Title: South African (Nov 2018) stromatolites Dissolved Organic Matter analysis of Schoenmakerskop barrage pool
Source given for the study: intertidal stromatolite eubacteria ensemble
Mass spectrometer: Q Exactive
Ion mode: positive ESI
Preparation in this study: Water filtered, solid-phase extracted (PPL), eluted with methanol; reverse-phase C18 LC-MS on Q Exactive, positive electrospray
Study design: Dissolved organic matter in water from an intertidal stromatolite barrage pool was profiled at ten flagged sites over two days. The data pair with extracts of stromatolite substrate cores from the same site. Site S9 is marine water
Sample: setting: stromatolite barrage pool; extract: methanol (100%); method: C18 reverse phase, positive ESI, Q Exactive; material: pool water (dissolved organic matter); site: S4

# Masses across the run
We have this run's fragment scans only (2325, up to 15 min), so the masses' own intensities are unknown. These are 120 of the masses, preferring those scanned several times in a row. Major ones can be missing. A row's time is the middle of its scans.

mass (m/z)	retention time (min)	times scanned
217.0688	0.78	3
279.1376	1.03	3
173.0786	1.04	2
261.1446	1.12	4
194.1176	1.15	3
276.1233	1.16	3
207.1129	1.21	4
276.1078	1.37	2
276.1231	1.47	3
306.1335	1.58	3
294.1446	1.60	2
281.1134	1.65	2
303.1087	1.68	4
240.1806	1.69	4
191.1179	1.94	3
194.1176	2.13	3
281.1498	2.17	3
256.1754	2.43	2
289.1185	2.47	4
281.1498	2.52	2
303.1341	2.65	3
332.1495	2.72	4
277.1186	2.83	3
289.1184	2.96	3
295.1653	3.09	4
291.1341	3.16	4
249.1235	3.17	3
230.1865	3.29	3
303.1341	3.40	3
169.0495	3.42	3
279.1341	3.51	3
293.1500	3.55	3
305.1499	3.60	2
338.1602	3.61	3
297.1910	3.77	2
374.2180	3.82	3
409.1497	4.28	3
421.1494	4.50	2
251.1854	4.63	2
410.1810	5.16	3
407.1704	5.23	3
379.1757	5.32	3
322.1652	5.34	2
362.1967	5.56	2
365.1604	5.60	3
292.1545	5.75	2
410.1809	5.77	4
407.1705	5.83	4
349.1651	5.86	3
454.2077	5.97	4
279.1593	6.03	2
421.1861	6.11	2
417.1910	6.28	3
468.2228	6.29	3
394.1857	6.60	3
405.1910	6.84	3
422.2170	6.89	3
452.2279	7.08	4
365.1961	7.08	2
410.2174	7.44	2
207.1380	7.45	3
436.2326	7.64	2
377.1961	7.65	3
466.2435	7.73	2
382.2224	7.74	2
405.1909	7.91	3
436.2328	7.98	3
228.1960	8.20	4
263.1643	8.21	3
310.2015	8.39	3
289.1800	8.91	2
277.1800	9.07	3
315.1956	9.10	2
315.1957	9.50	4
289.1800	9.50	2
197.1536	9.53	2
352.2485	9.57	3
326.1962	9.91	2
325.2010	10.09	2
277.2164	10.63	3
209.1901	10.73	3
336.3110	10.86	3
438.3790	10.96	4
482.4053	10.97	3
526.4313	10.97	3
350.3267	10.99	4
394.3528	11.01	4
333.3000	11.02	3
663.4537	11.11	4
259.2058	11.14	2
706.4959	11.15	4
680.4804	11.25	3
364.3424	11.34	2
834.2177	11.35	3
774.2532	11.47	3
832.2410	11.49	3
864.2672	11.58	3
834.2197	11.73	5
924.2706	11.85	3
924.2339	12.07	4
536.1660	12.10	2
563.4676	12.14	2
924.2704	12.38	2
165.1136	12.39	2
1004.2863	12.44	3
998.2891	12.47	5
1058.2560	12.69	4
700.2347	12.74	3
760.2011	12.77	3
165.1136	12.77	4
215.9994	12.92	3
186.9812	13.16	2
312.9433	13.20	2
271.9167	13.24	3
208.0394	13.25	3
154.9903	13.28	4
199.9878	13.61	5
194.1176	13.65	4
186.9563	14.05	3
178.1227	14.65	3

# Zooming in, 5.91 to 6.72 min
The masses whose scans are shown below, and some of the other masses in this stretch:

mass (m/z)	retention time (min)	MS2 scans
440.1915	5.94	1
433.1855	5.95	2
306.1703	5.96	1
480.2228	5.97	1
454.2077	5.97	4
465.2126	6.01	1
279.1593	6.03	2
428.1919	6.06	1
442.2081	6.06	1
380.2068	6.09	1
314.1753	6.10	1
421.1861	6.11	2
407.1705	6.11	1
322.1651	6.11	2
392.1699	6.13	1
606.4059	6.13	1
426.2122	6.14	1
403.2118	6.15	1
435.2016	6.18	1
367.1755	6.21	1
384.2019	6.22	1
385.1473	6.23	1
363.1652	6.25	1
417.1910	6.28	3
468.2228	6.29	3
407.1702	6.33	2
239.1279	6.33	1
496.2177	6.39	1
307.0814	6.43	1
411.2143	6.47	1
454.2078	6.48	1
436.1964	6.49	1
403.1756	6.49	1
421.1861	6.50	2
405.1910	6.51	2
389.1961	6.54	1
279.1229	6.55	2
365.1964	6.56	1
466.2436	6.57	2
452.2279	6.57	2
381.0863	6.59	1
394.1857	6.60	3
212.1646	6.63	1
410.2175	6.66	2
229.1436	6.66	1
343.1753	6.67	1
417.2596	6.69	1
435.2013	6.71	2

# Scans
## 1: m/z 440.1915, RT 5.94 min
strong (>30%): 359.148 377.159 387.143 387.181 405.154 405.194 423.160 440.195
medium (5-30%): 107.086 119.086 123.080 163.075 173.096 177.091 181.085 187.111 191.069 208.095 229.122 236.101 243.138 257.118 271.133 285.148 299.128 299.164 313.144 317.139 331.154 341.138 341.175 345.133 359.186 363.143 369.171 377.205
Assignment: Ion C21H30NO9+, likely [M+NH4]+ of C21H26O9; structure open. Confidence 0.96.
Annotated peaks: 107.086: C8H11+; 119.086: C9H11+; 123.080: C8H11O+; 163.075: C10H11O2+; 173.096: C12H13O+; 177.091: C11H13O2+; 181.085: C10H13O3+; 187.111: C13H15O+; 191.069: C11H11O3+; 229.122: C15H17O2+; 243.138: C16H19O2+; 257.118: C16H17O3+; 271.133: C17H19O3+; 285.148: C18H21O3+; 299.128: C18H19O4+; 299.164: C19H23O3+; 313.144: C19H21O4+; 317.139: C18H21O5+; 331.154: C19H23O5+; 341.138: C20H21O5+; 345.133: C19H21O6+; 359.148: C20H23O6+; 363.143: C19H23O7+ (C2H7NO2 lost); 377.159: C20H25O7+ (CH5NO2 lost); 405.154: C21H25O8+ (H2O + NH3 lost); 440.195: precursor

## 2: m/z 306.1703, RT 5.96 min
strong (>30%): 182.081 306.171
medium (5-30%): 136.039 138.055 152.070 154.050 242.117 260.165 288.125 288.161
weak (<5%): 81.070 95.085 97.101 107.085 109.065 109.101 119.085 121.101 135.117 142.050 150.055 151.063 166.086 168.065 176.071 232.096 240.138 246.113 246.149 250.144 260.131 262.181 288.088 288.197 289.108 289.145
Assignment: Ion C17H24NO4+, likely [M+H]+ of C17H23NO4; structure open. Confidence 0.82.
Annotated peaks: 97.101: C7H13+; 136.039: C7H6NO2+; 138.055: C7H8NO2+; 152.070: C8H10NO2+; 154.050: C7H8NO3+; 182.081: C9H12NO3+; 242.117: C15H16NO2+; 246.113: C14H16NO3+ (C3H8O lost); 260.165: C16H22NO2+ (CH2O2 lost); 306.171: precursor

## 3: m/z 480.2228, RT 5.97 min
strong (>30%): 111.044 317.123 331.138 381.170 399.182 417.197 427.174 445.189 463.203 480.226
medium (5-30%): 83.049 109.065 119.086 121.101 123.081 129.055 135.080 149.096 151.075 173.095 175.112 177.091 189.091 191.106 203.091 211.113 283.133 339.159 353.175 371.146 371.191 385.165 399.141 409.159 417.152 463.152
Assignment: Ion C24H34NO9+, likely [M+NH4]+ of C24H30O9; structure open. A better scan would help confirm this. Confidence 0.88.
Annotated peaks: 83.049: C5H7O+; 109.065: C7H9O+; 111.044: C6H7O2+; 119.086: C9H11+; 123.081: C8H11O+; 129.055: C6H9O3+; 135.080: C9H11O+; 149.096: C10H13O+; 151.075: C9H11O2+; 173.095: C12H13O+; 175.112: C12H15O+; 177.091: C11H13O2+; 189.091: C12H13O2+; 191.106: C12H15O2+; 203.091: C9H15O5+; 283.133: C18H19O3+; 317.123: C14H21O8+; 331.138: C15H23O8+; 339.159: C21H23O4+; 353.175: C22H25O4+; 381.170: C23H25O5+; 385.165: C22H25O6+; 427.174: C24H27O7+ (2 H2O + NH3 lost); 480.226: precursor

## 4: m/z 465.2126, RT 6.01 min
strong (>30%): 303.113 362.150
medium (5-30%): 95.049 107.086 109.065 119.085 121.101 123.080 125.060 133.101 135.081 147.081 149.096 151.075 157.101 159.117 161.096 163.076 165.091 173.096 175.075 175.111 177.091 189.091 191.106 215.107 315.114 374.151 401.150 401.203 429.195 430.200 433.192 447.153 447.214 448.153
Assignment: Best ion formula, uncertain: C24H33O9+. This ion alone may not settle the call.

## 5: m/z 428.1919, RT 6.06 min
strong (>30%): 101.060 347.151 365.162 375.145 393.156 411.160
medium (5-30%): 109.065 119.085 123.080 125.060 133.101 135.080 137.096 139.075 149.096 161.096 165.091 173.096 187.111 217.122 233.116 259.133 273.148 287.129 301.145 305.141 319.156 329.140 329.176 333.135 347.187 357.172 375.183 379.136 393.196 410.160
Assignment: The ion is C20H30NO9+. A better scan would help confirm this.

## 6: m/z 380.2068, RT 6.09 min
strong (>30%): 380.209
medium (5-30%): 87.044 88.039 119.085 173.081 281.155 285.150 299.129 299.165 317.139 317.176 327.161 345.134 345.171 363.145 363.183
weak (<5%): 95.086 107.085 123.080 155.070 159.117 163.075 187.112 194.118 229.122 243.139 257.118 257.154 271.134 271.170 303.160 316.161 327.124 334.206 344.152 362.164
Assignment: The ion is C20H30NO6+.

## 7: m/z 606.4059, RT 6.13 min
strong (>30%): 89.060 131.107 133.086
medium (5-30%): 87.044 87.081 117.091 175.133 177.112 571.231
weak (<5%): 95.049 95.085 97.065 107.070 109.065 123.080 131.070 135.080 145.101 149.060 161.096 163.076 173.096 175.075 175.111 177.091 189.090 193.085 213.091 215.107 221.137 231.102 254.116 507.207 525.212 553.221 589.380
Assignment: Ion C27H60NO13+, likely [M+NH4]+ of C27H56O13; structure open. Confidence 0.97. Class: Organooxygen compounds.
Annotated peaks: 87.044: C4H7O2+; 87.081: C5H11O+; 89.060: C4H9O2+; 117.091: C6H13O2+; 131.107: C7H15O2+; 133.086: C6H13O3+; 175.133: C9H19O3+; 177.112: C8H17O4+
Chance of each structure for C27H56O13 [M+NH4]+: 0.28 CCCOCCOCCOCCOCCOCCOCCOCCOCCOCCOCCOCCOCCO; 0.24 CC(C)OCCOCCOCCOCCOCCOCCOCCOCCOCCOCCOCCOCCO; 0.48 other

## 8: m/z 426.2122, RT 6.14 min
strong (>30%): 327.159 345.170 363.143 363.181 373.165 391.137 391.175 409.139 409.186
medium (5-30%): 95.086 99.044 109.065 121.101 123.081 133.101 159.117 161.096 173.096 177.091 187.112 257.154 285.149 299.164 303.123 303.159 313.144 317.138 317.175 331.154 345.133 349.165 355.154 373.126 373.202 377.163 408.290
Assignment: Ion C21H32NO8+, likely [M+NH4]+ of C21H28O8; structure open. Confidence 0.96.
Annotated peaks: 95.086: C7H11+; 99.044: C5H7O2+; 109.065: C7H9O+; 123.081: C8H11O+; 133.101: C10H13+; 159.117: C12H15+; 161.096: C11H13O+; 173.096: C12H13O+; 177.091: C11H13O2+; 187.112: C13H15O+; 257.154: C17H21O2+; 285.149: C18H21O3+; 299.164: C19H23O3+; 303.159: C18H23O4+; 313.144: C19H21O4+; 317.138: C18H21O5+; 317.175: C19H25O4+; 327.159: C20H23O4+; 331.154: C19H23O5+; 345.133: C19H21O6+; 345.170: C20H25O5+; 349.165: C19H25O6+ (C2H7NO2 lost); 355.154: C21H23O5+; 363.143: C19H23O7+; 363.181: C20H27O6+ (CH5NO2 lost); 373.165: C21H25O6+ (2 H2O + NH3 lost); 391.175: C21H27O7+ (H2O + NH3 lost); 409.186: C21H29O8+ (NH3 lost)

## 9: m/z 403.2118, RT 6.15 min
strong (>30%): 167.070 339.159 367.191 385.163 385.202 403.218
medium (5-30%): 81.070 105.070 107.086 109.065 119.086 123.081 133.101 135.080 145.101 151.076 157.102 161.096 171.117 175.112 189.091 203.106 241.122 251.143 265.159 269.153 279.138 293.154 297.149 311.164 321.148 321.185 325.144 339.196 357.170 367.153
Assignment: Losses from the precursor: H2O to 385.202, 2 H2O to 367.191, C2H6O to 357.170, CH2O2 + H2O to 339.196. Low-mass fragments fit 171.117 C13H15+, 167.070 C9H11O3+, 161.096 C11H13O+, 157.102 C12H13+, 151.076 C9H11O2+, 145.101 C11H13+, 135.080 C9H11O+, 133.101 C10H13+, 123.081 C8H11O+, 119.086 C9H11+, 109.065 C7H9O+, 107.086 C8H11+, 105.070 C8H9+, 81.070 C6H9+.

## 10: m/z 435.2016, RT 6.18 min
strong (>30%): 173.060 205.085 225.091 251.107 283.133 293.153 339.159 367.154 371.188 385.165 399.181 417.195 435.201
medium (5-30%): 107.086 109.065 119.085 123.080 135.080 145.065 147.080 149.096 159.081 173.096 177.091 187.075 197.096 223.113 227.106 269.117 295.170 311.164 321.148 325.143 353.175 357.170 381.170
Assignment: Ion C23H31O8+, likely [M+H]+ of C23H30O8; structure open. Confidence 0.87.
Annotated peaks: 107.086: C8H11+; 109.065: C7H9O+; 119.085: C9H11+; 123.080: C8H11O+; 135.080: C9H11O+; 145.065: C10H9O+; 147.080: C10H11O+; 149.096: C10H13O+; 159.081: C11H11O+; 173.060: C11H9O2+; 173.096: C12H13O+; 177.091: C11H13O2+; 187.075: C12H11O2+; 197.096: C14H13O+; 205.085: C12H13O3+; 225.091: C15H13O2+; 227.106: C15H15O2+; 269.117: C17H17O3+; 283.133: C18H19O3+; 293.153: C20H21O2+; 295.170: C20H23O2+; 311.164: C20H23O3+; 321.148: C21H21O3+; 325.143: C20H21O4+; 339.159: C21H23O4+; 353.175: C22H25O4+; 357.170: C21H25O5+ (C2H6O3 lost); 367.154: C22H23O5+; 381.170: C23H25O5+ (3 H2O lost); 385.165: C22H25O6+; 399.181: C23H27O6+ (2 H2O lost); 435.201: precursor

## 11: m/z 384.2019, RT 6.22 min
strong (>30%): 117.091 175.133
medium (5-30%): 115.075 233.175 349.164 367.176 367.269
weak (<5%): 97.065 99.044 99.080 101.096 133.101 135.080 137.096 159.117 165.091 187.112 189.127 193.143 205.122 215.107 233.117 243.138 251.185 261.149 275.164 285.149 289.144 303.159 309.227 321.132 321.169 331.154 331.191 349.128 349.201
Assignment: Ion C19H30NO7+, likely [M+NH4]+ of C19H26O7; structure open. Confidence 0.90.
Annotated peaks: 99.080: C6H11O+; 115.075: C6H11O2+; 117.091: C6H13O2+; 175.133: C9H19O3+; 233.175: C12H25O4+; 303.159: C18H23O4+; 321.169: C18H25O5+ (CH5NO2 lost); 331.154: C19H23O5+ (2 H2O + NH3 lost); 349.164: C19H25O6+ (H2O + NH3 lost); 367.176: C19H27O7+ (NH3 lost)

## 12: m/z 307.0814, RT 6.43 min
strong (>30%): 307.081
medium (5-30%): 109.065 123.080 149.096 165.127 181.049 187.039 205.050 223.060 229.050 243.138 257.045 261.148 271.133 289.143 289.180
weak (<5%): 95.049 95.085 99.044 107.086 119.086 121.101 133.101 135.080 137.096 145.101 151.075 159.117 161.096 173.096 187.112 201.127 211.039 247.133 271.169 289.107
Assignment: Ion C15H15O7+, likely [M+H]+ of C15H14O7; structure open. Confidence 0.73.
Annotated peaks: 95.049: C6H7O+; 95.085: C7H11+; 99.044: C5H7O2+; 107.086: C8H11+; 109.065: C7H9O+; 119.086: C9H11+; 123.080: C8H11O+; 135.080: C9H11O+; 145.101: C11H13+; 151.075: C9H11O2+; 161.096: C11H13O+; 173.096: C12H13O+; 181.049: C9H9O4+; 187.039: C11H7O3+; 205.050: C11H9O4+; 211.039: C13H7O3+; 223.060: C11H11O5+ (C4H4O2 lost); 229.050: C13H9O4+ (C2H6O3 lost); 257.045: C14H9O5+; 307.081: precursor

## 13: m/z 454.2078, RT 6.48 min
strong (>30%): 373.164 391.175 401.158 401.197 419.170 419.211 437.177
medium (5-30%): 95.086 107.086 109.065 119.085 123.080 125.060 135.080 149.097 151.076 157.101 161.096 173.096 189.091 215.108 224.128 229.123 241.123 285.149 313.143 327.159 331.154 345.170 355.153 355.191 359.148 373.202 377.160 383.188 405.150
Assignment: The ion is C22H32NO9+. Confidence 1.00.
Annotated peaks: 95.086: C7H11+; 107.086: C8H11+; 109.065: C7H9O+; 119.085: C9H11+; 123.080: C8H11O+; 125.060: C7H9O2+; 135.080: C9H11O+; 149.097: C10H13O+; 151.076: C9H11O2+; 157.101: C12H13+; 161.096: C11H13O+; 173.096: C12H13O+; 189.091: C12H13O2+; 224.128: C12H18NO3+; 241.123: C16H17O2+; 285.149: C18H21O3+; 313.143: C19H21O4+; 327.159: C20H23O4+; 331.154: C19H23O5+; 345.170: C20H25O5+; 355.153: C21H23O5+; 359.148: C20H23O6+; 373.164: C21H25O6+; 377.160: C20H25O7+ (C2H7NO2 lost); 391.175: C21H27O7+ (CH5NO2 lost); 419.170: C22H27O8+ (H2O + NH3 lost)

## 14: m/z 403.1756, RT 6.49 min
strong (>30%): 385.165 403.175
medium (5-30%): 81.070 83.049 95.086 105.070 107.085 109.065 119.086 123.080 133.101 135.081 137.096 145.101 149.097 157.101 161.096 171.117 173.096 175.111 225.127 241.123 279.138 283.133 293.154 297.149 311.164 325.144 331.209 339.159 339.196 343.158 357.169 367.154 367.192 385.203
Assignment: The ion is C22H27O7+. Confidence 0.99.
Annotated peaks: 81.070: C6H9+; 83.049: C5H7O+; 95.086: C7H11+; 105.070: C8H9+; 107.085: C8H11+; 109.065: C7H9O+; 119.086: C9H11+; 123.080: C8H11O+; 133.101: C10H13+; 135.081: C9H11O+; 137.096: C9H13O+; 145.101: C11H13+; 149.097: C10H13O+; 157.101: C12H13+; 161.096: C11H13O+; 171.117: C13H15+; 173.096: C12H13O+; 175.111: C12H15O+; 225.127: C16H17O+; 241.123: C16H17O2+; 279.138: C19H19O2+; 283.133: C18H19O3+; 293.154: C20H21O2+; 297.149: C19H21O3+; 311.164: C20H23O3+ (C2H4O4 lost); 325.144: C20H21O4+ (C2H6O3 lost); 339.159: C21H23O4+ (CH2O2 + H2O lost); 357.169: C21H25O5+ (CH2O2 lost); 367.154: C22H23O5+ (2 H2O lost); 385.165: C22H25O6+ (H2O lost); 403.175: precursor

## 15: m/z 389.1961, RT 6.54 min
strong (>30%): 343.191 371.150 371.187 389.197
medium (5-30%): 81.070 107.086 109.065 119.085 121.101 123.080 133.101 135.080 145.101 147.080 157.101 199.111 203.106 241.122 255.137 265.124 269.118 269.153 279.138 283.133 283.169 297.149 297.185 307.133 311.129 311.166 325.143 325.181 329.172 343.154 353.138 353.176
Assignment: Ion C22H29O6+, likely [M+H]+ of C22H28O6; structure open. Confidence 0.80.
Annotated peaks: 81.070: C6H9+; 107.086: C8H11+; 109.065: C7H9O+; 119.085: C9H11+; 123.080: C8H11O+; 133.101: C10H13+; 135.080: C9H11O+; 145.101: C11H13+; 147.080: C10H11O+; 157.101: C12H13+; 199.111: C14H15O+; 203.106: C13H15O2+; 241.122: C16H17O2+; 255.137: C17H19O2+; 269.118: C17H17O3+; 269.153: C18H21O2+; 279.138: C19H19O2+; 283.133: C18H19O3+; 283.169: C19H23O2+; 297.149: C19H21O3+ (C3H8O3 lost); 297.185: C20H25O2+ (C2H4O4 lost); 307.133: C20H19O3+; 325.143: C20H21O4+; 325.181: C21H25O3+ (CH2O2 + H2O lost); 343.154: C20H23O5+ (C2H6O lost); 343.191: C21H27O4+ (CH2O2 lost); 389.197: precursor
Chance of each structure for C22H28O6 [M+H]+: 0.14 Quassin, COC1=CC(C)C2CC3OC(=O)CC4C(C)=C(OC)C(=O)C(C2(C)C1=O)C34C; 0.06 COC1=CC(C)C2CC3OC(=O)C=C4C(C)C5OCOC5C(C43C)C2(C)C1=O; 0.80 other

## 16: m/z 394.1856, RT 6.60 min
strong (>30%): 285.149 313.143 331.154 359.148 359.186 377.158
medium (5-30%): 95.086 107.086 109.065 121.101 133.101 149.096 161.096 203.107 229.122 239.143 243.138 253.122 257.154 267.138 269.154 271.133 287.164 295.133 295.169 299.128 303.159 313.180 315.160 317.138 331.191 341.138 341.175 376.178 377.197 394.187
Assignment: Ion C20H28NO7+, likely [M+NH4]+ of C20H24O7; structure open. Confidence 0.96.
Annotated peaks: 95.086: C7H11+; 107.086: C8H11+; 109.065: C7H9O+; 133.101: C10H13+; 149.096: C10H13O+; 161.096: C11H13O+; 203.107: C13H15O2+; 229.122: C15H17O2+; 239.143: C17H19O+; 243.138: C16H19O2+; 253.122: C17H17O2+; 257.154: C17H21O2+; 267.138: C18H19O2+; 269.154: C18H21O2+; 271.133: C17H19O3+; 285.149: C18H21O3+; 287.164: C18H23O3+; 295.133: C19H19O3+; 299.128: C18H19O4+; 303.159: C18H23O4+ (C2H5NO3 lost); 313.143: C19H21O4+; 317.138: C18H21O5+ (C2H7NO2 lost); 331.154: C19H23O5+ (CH5NO2 lost); 341.138: C20H21O5+ (2 H2O + NH3 lost); 359.148: C20H23O6+ (H2O + NH3 lost); 394.187: precursor

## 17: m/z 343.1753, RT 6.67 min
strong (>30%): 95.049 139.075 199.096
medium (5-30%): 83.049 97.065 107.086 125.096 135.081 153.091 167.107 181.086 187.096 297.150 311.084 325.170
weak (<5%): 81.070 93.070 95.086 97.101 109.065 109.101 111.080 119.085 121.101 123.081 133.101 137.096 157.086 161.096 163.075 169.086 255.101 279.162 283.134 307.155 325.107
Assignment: Best ion formula, uncertain: C17H27O7+. Confidence 0.79.
Annotated peaks: 83.049: C5H7O+; 93.070: C7H9+; 95.049: C6H7O+; 95.086: C7H11+; 97.065: C6H9O+; 107.086: C8H11+; 109.101: C8H13+; 111.080: C7H11O+; 125.096: C8H13O+; 135.081: C9H11O+; 139.075: C8H11O2+; 153.091: C9H13O2+; 163.075: C10H11O2+; 167.107: C10H15O2+; 181.086: C10H13O3+; 187.096: C9H15O4+; 199.096: C10H15O4+

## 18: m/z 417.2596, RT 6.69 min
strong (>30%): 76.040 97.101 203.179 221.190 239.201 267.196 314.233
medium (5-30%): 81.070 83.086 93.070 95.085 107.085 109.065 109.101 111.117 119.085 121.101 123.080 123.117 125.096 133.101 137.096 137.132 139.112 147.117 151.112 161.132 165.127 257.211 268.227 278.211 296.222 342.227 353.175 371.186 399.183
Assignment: Tentative formulas, best first: C20H37N2O7+, score 0.69. Assuming C20H37N2O7+: assigned product ions: 342.227 C18H32NO5+, 314.233 C17H32NO4+, 296.222 C17H30NO3+, 278.211 C17H28NO2+, 268.227 C16H30NO2+, 267.196 C16H27O3+, 257.211 C15H29O3+, 239.201 C15H27O2+, 221.190 C15H25O+, 203.179 C15H23+, 165.127 C11H17O+, 161.132 C12H17+, 151.112 C10H15O+, 147.117 C11H15+, 139.112 C9H15O+, 137.132 C10H17+, 137.096 C9H13O+, 133.101 C10H13+, 125.096 C8H13O+, 123.117 C9H15+, 123.080 C8H11O+, 119.085 C9H11+, 111.117 C8H15+, 109.101 C8H13+, 109.065 C7H9O+, 107.085 C8H11+, 97.101 C7H13+, 95.085 C7H11+, 93.070 C7H9+, 83.086 C6H11+, 81.070 C6H9+, 76.040 C2H6NO2+. Losses from the precursor: C2H5NO2 to 342.227.

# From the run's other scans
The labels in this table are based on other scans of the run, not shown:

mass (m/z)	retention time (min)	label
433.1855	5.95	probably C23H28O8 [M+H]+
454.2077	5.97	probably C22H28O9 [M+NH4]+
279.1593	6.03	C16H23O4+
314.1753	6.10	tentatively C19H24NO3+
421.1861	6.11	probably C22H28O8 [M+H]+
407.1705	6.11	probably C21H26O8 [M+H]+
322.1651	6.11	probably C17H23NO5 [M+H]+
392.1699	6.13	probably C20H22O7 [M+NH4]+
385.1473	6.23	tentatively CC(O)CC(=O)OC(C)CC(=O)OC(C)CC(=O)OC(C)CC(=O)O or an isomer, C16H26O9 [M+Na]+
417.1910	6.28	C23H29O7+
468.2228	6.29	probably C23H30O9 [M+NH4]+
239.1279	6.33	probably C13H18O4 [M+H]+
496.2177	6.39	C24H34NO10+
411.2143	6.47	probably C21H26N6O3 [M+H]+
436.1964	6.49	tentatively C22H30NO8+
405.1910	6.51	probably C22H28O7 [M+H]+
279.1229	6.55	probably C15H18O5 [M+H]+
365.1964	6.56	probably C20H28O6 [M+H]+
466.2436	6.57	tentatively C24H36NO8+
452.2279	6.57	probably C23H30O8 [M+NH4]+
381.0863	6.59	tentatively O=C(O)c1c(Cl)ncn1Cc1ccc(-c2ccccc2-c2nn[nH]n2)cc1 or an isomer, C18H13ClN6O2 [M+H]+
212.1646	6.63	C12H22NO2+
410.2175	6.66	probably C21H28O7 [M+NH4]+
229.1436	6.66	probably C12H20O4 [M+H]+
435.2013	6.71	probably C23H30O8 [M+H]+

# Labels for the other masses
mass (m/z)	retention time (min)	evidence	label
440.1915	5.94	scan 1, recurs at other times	probably C21H26O9 [M+NH4]+ (perhaps background, or a peak's tail)
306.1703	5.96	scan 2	probably C17H23NO4 [M+H]+
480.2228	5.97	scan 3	probably C24H30O9 [M+NH4]+
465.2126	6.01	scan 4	tentatively C24H33O9+
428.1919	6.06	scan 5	probably C20H30NO9+
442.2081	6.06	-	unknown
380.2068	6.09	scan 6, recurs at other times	probably C20H30NO6+ (perhaps background, or a peak's tail)
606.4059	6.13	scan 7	probably C27H56O13 [M+NH4]+
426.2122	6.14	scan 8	probably C21H28O8 [M+NH4]+
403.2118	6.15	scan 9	unknown
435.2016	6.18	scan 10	probably C23H30O8 [M+H]+
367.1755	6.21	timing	probably [M+H]+ of the molecule that gives 384.2019 (C19H26O7)
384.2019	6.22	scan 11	probably C19H26O7 [M+NH4]+
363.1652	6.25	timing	probably [M+H]+ of the molecule that gives 385.1473 (C16H26O9)
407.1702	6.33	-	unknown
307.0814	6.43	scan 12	probably C15H14O7 [M+H]+
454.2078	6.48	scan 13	C22H32NO9+
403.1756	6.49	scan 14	C22H27O7+
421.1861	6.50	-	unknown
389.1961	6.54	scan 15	probably C22H28O6 [M+H]+
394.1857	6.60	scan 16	probably C20H24O7 [M+NH4]+
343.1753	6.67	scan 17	tentatively C17H27O7+
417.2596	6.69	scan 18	unknown

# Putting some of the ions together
- At 6.22 min, 2 masses probably come from one molecule, C19H26O7: 384.2019 [M+NH4]+ and 367.1755 [M+H]+.
- At 6.23 min, 2 masses probably come from one molecule, tentatively CC(O)CC(=O)OC(C)CC(=O)OC(C)CC(=O)OC(C)CC(=O)O or an isomer (C16H26O9): 385.1473 [M+Na]+ and 363.1652 [M+H]+.